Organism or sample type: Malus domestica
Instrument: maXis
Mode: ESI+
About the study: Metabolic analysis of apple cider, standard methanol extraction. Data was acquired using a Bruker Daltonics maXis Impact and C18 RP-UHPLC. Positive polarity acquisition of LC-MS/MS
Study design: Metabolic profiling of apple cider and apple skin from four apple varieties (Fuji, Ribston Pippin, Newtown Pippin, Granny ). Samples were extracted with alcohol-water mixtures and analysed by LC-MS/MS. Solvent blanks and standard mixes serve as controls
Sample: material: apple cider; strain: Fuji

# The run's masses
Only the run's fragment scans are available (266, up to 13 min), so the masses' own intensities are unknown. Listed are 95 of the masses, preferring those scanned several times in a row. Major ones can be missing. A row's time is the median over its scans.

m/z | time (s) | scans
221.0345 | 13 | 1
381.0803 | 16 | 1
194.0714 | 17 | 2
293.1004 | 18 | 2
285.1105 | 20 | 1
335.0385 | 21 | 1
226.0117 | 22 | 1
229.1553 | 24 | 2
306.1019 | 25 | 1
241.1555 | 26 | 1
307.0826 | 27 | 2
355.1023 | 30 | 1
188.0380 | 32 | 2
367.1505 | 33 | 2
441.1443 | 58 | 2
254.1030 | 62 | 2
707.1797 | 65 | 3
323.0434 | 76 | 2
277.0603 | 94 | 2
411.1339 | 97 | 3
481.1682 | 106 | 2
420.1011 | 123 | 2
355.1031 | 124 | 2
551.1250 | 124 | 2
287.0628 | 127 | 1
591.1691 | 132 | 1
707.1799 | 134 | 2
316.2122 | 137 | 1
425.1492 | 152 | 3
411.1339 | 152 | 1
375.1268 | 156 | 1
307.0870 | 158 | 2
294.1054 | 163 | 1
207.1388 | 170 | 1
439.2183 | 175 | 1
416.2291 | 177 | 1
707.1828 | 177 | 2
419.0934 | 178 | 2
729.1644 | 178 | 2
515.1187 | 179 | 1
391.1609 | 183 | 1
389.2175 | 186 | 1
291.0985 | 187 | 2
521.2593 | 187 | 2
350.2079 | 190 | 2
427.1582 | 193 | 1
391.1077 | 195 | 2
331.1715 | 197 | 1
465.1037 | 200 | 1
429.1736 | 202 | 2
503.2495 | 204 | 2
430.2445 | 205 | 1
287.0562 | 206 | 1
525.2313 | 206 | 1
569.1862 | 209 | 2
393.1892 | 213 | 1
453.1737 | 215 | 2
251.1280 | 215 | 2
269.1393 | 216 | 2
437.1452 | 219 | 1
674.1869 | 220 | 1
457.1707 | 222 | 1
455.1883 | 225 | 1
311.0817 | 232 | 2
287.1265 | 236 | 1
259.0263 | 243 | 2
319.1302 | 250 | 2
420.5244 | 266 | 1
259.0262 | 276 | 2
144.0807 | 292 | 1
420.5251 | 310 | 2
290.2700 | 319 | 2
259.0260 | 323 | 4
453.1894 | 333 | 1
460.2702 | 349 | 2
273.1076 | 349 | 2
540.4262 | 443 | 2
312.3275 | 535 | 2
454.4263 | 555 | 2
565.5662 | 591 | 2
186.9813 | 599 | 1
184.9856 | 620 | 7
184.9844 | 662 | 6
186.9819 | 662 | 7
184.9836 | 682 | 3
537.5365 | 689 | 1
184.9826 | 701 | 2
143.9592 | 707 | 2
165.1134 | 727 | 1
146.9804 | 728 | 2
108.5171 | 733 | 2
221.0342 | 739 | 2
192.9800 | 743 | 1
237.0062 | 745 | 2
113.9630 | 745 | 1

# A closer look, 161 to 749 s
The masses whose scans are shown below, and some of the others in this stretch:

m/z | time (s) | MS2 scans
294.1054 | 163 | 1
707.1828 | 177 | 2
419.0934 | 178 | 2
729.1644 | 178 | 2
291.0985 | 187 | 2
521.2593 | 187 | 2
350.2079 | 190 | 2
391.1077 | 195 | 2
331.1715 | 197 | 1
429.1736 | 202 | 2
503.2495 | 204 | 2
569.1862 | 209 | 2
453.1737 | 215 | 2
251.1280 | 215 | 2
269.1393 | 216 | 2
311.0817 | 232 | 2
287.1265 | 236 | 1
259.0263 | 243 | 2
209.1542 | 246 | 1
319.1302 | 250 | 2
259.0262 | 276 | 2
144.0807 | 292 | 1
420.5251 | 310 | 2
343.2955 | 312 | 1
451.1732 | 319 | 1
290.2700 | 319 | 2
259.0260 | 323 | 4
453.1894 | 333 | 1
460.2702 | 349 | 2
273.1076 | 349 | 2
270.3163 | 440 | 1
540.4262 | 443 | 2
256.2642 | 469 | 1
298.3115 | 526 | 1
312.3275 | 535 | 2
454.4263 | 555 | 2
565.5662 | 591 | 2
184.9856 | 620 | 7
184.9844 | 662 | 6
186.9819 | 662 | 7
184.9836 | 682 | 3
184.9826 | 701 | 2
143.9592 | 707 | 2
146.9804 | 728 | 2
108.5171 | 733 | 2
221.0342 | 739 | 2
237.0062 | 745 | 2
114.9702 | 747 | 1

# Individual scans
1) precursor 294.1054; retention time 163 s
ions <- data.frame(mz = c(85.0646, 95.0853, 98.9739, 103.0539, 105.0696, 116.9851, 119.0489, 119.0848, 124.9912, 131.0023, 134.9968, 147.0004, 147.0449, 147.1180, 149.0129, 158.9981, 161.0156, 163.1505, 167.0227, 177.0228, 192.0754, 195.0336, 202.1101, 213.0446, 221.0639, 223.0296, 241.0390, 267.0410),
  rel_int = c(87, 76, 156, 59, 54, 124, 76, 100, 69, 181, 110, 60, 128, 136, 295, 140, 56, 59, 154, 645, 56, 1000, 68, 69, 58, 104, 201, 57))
By mass alone: 103.0539 C8H7+.

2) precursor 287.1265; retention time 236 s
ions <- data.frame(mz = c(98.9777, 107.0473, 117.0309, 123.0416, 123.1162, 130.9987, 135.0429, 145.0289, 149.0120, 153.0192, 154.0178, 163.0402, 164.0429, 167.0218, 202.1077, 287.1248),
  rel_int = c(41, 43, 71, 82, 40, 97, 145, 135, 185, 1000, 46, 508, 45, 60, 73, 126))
Likely calcium adduct ion: CaC9H24N2O4Na+. Confidence 0.50.

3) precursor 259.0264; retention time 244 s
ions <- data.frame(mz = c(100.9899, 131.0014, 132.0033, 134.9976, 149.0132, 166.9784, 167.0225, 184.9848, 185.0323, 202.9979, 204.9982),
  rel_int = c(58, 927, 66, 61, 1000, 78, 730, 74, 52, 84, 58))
Reads as metal adduct ion. Confidence 0.82.

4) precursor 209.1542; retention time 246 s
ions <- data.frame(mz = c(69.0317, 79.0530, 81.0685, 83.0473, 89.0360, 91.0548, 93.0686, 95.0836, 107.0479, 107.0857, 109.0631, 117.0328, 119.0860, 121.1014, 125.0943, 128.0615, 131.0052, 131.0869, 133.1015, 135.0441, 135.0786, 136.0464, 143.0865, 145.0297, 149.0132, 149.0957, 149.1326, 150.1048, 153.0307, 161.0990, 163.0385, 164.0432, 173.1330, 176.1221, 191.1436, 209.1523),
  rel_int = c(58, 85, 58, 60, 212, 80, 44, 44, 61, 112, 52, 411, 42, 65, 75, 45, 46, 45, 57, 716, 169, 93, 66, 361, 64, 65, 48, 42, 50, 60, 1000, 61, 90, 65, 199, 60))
Composition C13H21O2+; not identified further. A better scan would help confirm this. Much of the strong signal is not assigned to this ion.

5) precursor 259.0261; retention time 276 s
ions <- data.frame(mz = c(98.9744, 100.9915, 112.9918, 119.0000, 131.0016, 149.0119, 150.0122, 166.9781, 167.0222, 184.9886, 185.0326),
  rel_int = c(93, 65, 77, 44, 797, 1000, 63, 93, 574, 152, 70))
Reads as metal adduct ion. Confidence 0.82.

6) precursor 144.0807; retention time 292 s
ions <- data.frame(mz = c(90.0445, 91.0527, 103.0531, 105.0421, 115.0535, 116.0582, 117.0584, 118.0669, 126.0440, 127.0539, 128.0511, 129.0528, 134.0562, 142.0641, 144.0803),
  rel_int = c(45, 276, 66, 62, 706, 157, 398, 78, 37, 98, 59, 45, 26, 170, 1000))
Tentative composition C10H10N+. A better scan would help confirm this.

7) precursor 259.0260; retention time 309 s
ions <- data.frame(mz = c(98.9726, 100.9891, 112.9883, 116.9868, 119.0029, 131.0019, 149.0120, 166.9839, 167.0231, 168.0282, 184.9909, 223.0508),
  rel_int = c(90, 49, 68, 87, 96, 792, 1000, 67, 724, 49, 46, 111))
Reads as metal adduct ion. Confidence 0.82.

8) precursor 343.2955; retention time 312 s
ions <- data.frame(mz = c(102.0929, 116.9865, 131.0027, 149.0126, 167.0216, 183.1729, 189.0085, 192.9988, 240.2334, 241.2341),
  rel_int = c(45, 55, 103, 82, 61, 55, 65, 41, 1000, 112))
Composition C19H39N2O3+; not identified further. Confidence 0.98. Likely class: Carboxylic acids and derivatives. A better scan would help confirm this.
Peak formulas, by exact mass:
m/z 240.2334 C15H30NO+
m/z 183.1729 C12H23O+

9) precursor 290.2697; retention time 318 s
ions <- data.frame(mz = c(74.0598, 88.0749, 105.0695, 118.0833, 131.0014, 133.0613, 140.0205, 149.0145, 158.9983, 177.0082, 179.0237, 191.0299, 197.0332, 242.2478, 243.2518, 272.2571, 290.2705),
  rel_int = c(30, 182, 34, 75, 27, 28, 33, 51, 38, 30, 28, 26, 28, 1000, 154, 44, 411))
Tentative composition C16H36NO3+. A better scan would help confirm this. Confidence 0.77.
Peak formulas, by exact mass:
m/z 290.2705 precursor
m/z 272.2571 C16H34NO2+ loss of H2O
m/z 242.2478 C15H32NO+ loss of CH4O2
m/z 88.0749 C4H10NO+

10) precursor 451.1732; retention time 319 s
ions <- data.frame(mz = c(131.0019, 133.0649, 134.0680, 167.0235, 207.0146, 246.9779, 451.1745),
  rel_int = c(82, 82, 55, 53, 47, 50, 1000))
Tentative composition C24H28NaO7+. This ion alone may not settle the call.

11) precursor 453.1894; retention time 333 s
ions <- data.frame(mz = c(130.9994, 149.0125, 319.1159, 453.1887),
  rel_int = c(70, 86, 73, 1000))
Composition C24H30NaO7+; not identified further. This ion alone may not settle the call.

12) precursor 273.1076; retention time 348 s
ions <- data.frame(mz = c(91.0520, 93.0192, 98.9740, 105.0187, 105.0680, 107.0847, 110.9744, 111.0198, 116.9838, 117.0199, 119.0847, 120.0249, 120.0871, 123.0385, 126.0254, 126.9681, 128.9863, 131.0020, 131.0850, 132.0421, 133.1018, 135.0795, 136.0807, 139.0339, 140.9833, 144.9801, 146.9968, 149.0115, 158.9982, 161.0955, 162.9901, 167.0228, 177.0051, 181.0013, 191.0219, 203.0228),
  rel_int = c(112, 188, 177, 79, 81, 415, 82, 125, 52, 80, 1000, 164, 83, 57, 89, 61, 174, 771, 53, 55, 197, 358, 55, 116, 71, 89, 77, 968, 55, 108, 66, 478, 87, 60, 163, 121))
By mass alone: 133.1018 C10H13+, 131.0850 C10H11+, 105.0187 C3H5O4+.

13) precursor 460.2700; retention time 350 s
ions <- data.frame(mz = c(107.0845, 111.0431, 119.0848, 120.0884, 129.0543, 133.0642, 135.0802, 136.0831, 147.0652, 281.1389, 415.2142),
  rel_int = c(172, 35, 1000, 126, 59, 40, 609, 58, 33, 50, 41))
By mass alone: 119.0848 C9H11+. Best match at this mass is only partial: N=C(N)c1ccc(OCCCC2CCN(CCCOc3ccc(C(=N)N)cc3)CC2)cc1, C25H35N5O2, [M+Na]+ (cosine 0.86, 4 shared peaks).

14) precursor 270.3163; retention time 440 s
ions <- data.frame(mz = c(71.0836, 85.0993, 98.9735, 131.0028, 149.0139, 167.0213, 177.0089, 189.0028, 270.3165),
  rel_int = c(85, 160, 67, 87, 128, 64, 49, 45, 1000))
Composition C18H40N+; not identified further. A better scan would help confirm this.

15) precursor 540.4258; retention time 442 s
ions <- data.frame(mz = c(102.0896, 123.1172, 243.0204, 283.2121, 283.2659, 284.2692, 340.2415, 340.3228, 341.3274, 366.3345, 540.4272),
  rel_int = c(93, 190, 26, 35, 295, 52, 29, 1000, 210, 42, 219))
Composition C31H58NO6+; not identified further.

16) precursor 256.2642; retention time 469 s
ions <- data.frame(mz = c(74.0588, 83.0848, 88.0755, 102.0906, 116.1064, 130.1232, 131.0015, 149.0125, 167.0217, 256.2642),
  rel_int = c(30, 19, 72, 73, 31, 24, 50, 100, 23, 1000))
Ion C16H34NO+, likely [M+H]+ of C16H33NO; structure open. Confidence 0.99. Likely class: Fatty Acyls.
Peak formulas, by exact mass:
m/z 256.2642 precursor
m/z 130.1232 C7H16NO+
m/z 116.1064 C6H14NO+
m/z 102.0906 C5H12NO+
m/z 88.0755 C4H10NO+
m/z 83.0848 C6H11+
m/z 74.0588 C3H8NO+

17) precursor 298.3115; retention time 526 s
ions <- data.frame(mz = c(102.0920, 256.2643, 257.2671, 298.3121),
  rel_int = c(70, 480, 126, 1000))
Ion C19H40NO+, likely [M+H]+ of C19H39NO; structure open. Confidence 0.99. Likely class: Fatty Acyls.
Peak formulas, by exact mass:
m/z 298.3121 precursor
m/z 256.2643 C16H34NO+ loss of C3H6
m/z 102.0920 C5H12NO+
Structure candidates for C19H39NO [M+H]+, most likely first:
Hexadecanoic acid propylamide, CCCCCCCCCCCCCCCC(=O)NCCC (0.15)
Palmitoylisopropylamide, CCCCCCCCCCCCCCCC(=O)NC(C)C (0.09)
something else (0.76)

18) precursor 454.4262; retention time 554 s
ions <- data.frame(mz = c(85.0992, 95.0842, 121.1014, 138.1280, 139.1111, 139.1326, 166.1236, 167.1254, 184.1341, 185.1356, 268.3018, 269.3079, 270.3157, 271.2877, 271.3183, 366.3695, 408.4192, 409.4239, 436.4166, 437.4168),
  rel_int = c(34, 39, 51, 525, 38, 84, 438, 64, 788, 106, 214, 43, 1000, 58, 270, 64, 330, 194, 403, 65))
Tentatively 10-(octadecylamino)-10-oxodecanoic acid, CCCCCCCCCCCCCCCCCCNC(=O)CCCCCCCCC(=O)O or a related isomer (C28H55NO3, [M+H]+). Confidence 0.69. Likely class: Fatty Acyls.
Peak formulas, by exact mass:
m/z 436.4166 C28H54NO2+ loss of H2O
m/z 408.4192 C27H54NO+ loss of CH2O2
m/z 366.3695 C24H48NO+ loss of C4H8O2
m/z 270.3157 C18H40N+
m/z 184.1341 C10H18NO2+
m/z 138.1280 C9H16N+
m/z 121.1014 C9H13+

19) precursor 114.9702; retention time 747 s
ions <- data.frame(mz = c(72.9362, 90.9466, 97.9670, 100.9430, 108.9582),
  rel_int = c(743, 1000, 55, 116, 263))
Reads as inorganic or metal-containing ion. Confidence 0.80.

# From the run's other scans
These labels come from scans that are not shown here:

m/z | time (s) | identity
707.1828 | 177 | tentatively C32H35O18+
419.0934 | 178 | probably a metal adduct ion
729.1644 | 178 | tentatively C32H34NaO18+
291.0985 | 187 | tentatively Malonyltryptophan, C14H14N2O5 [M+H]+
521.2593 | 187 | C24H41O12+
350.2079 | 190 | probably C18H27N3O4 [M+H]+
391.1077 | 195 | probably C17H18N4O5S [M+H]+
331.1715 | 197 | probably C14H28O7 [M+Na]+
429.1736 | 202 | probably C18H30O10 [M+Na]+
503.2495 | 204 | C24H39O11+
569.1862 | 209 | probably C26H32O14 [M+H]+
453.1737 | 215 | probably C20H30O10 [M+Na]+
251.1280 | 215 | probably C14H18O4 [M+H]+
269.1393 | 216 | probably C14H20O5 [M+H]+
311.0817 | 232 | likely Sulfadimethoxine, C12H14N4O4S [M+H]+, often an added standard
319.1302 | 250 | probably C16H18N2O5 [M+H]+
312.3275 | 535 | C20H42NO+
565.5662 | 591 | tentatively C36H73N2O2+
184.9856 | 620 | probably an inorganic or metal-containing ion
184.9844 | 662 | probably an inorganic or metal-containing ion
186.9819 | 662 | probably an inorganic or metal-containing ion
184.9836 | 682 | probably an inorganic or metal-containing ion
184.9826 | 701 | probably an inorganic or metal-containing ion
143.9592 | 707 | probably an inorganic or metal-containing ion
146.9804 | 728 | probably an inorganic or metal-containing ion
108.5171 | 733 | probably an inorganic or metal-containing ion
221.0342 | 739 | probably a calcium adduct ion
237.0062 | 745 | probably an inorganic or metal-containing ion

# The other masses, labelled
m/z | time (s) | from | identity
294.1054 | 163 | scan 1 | unlabelled
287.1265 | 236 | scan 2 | probably a calcium adduct ion
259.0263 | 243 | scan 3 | probably a metal adduct ion
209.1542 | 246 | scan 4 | probably C13H21O2+ (the spectrum may be mixed)
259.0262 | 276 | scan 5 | probably a metal adduct ion
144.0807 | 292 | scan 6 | tentatively C10H10N+
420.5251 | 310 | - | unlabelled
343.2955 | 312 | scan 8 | probably C19H39N2O3+
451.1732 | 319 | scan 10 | tentatively C24H28NaO7+
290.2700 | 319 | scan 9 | tentatively C16H36NO3+
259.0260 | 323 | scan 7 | probably a metal adduct ion
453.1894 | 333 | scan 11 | probably C24H30NaO7+
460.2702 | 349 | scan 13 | unlabelled
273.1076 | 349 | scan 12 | unlabelled
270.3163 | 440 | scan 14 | probably C18H40N+
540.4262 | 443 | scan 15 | probably C31H58NO6+
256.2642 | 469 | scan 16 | probably C16H33NO [M+H]+
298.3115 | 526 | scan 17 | probably C19H39NO [M+H]+
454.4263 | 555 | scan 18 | tentatively 10-(octadecylamino)-10-oxodecanoic acid or an isomer, C28H55NO3 [M+H]+, usually a lab contaminant
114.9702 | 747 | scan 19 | probably an inorganic or metal-containing ion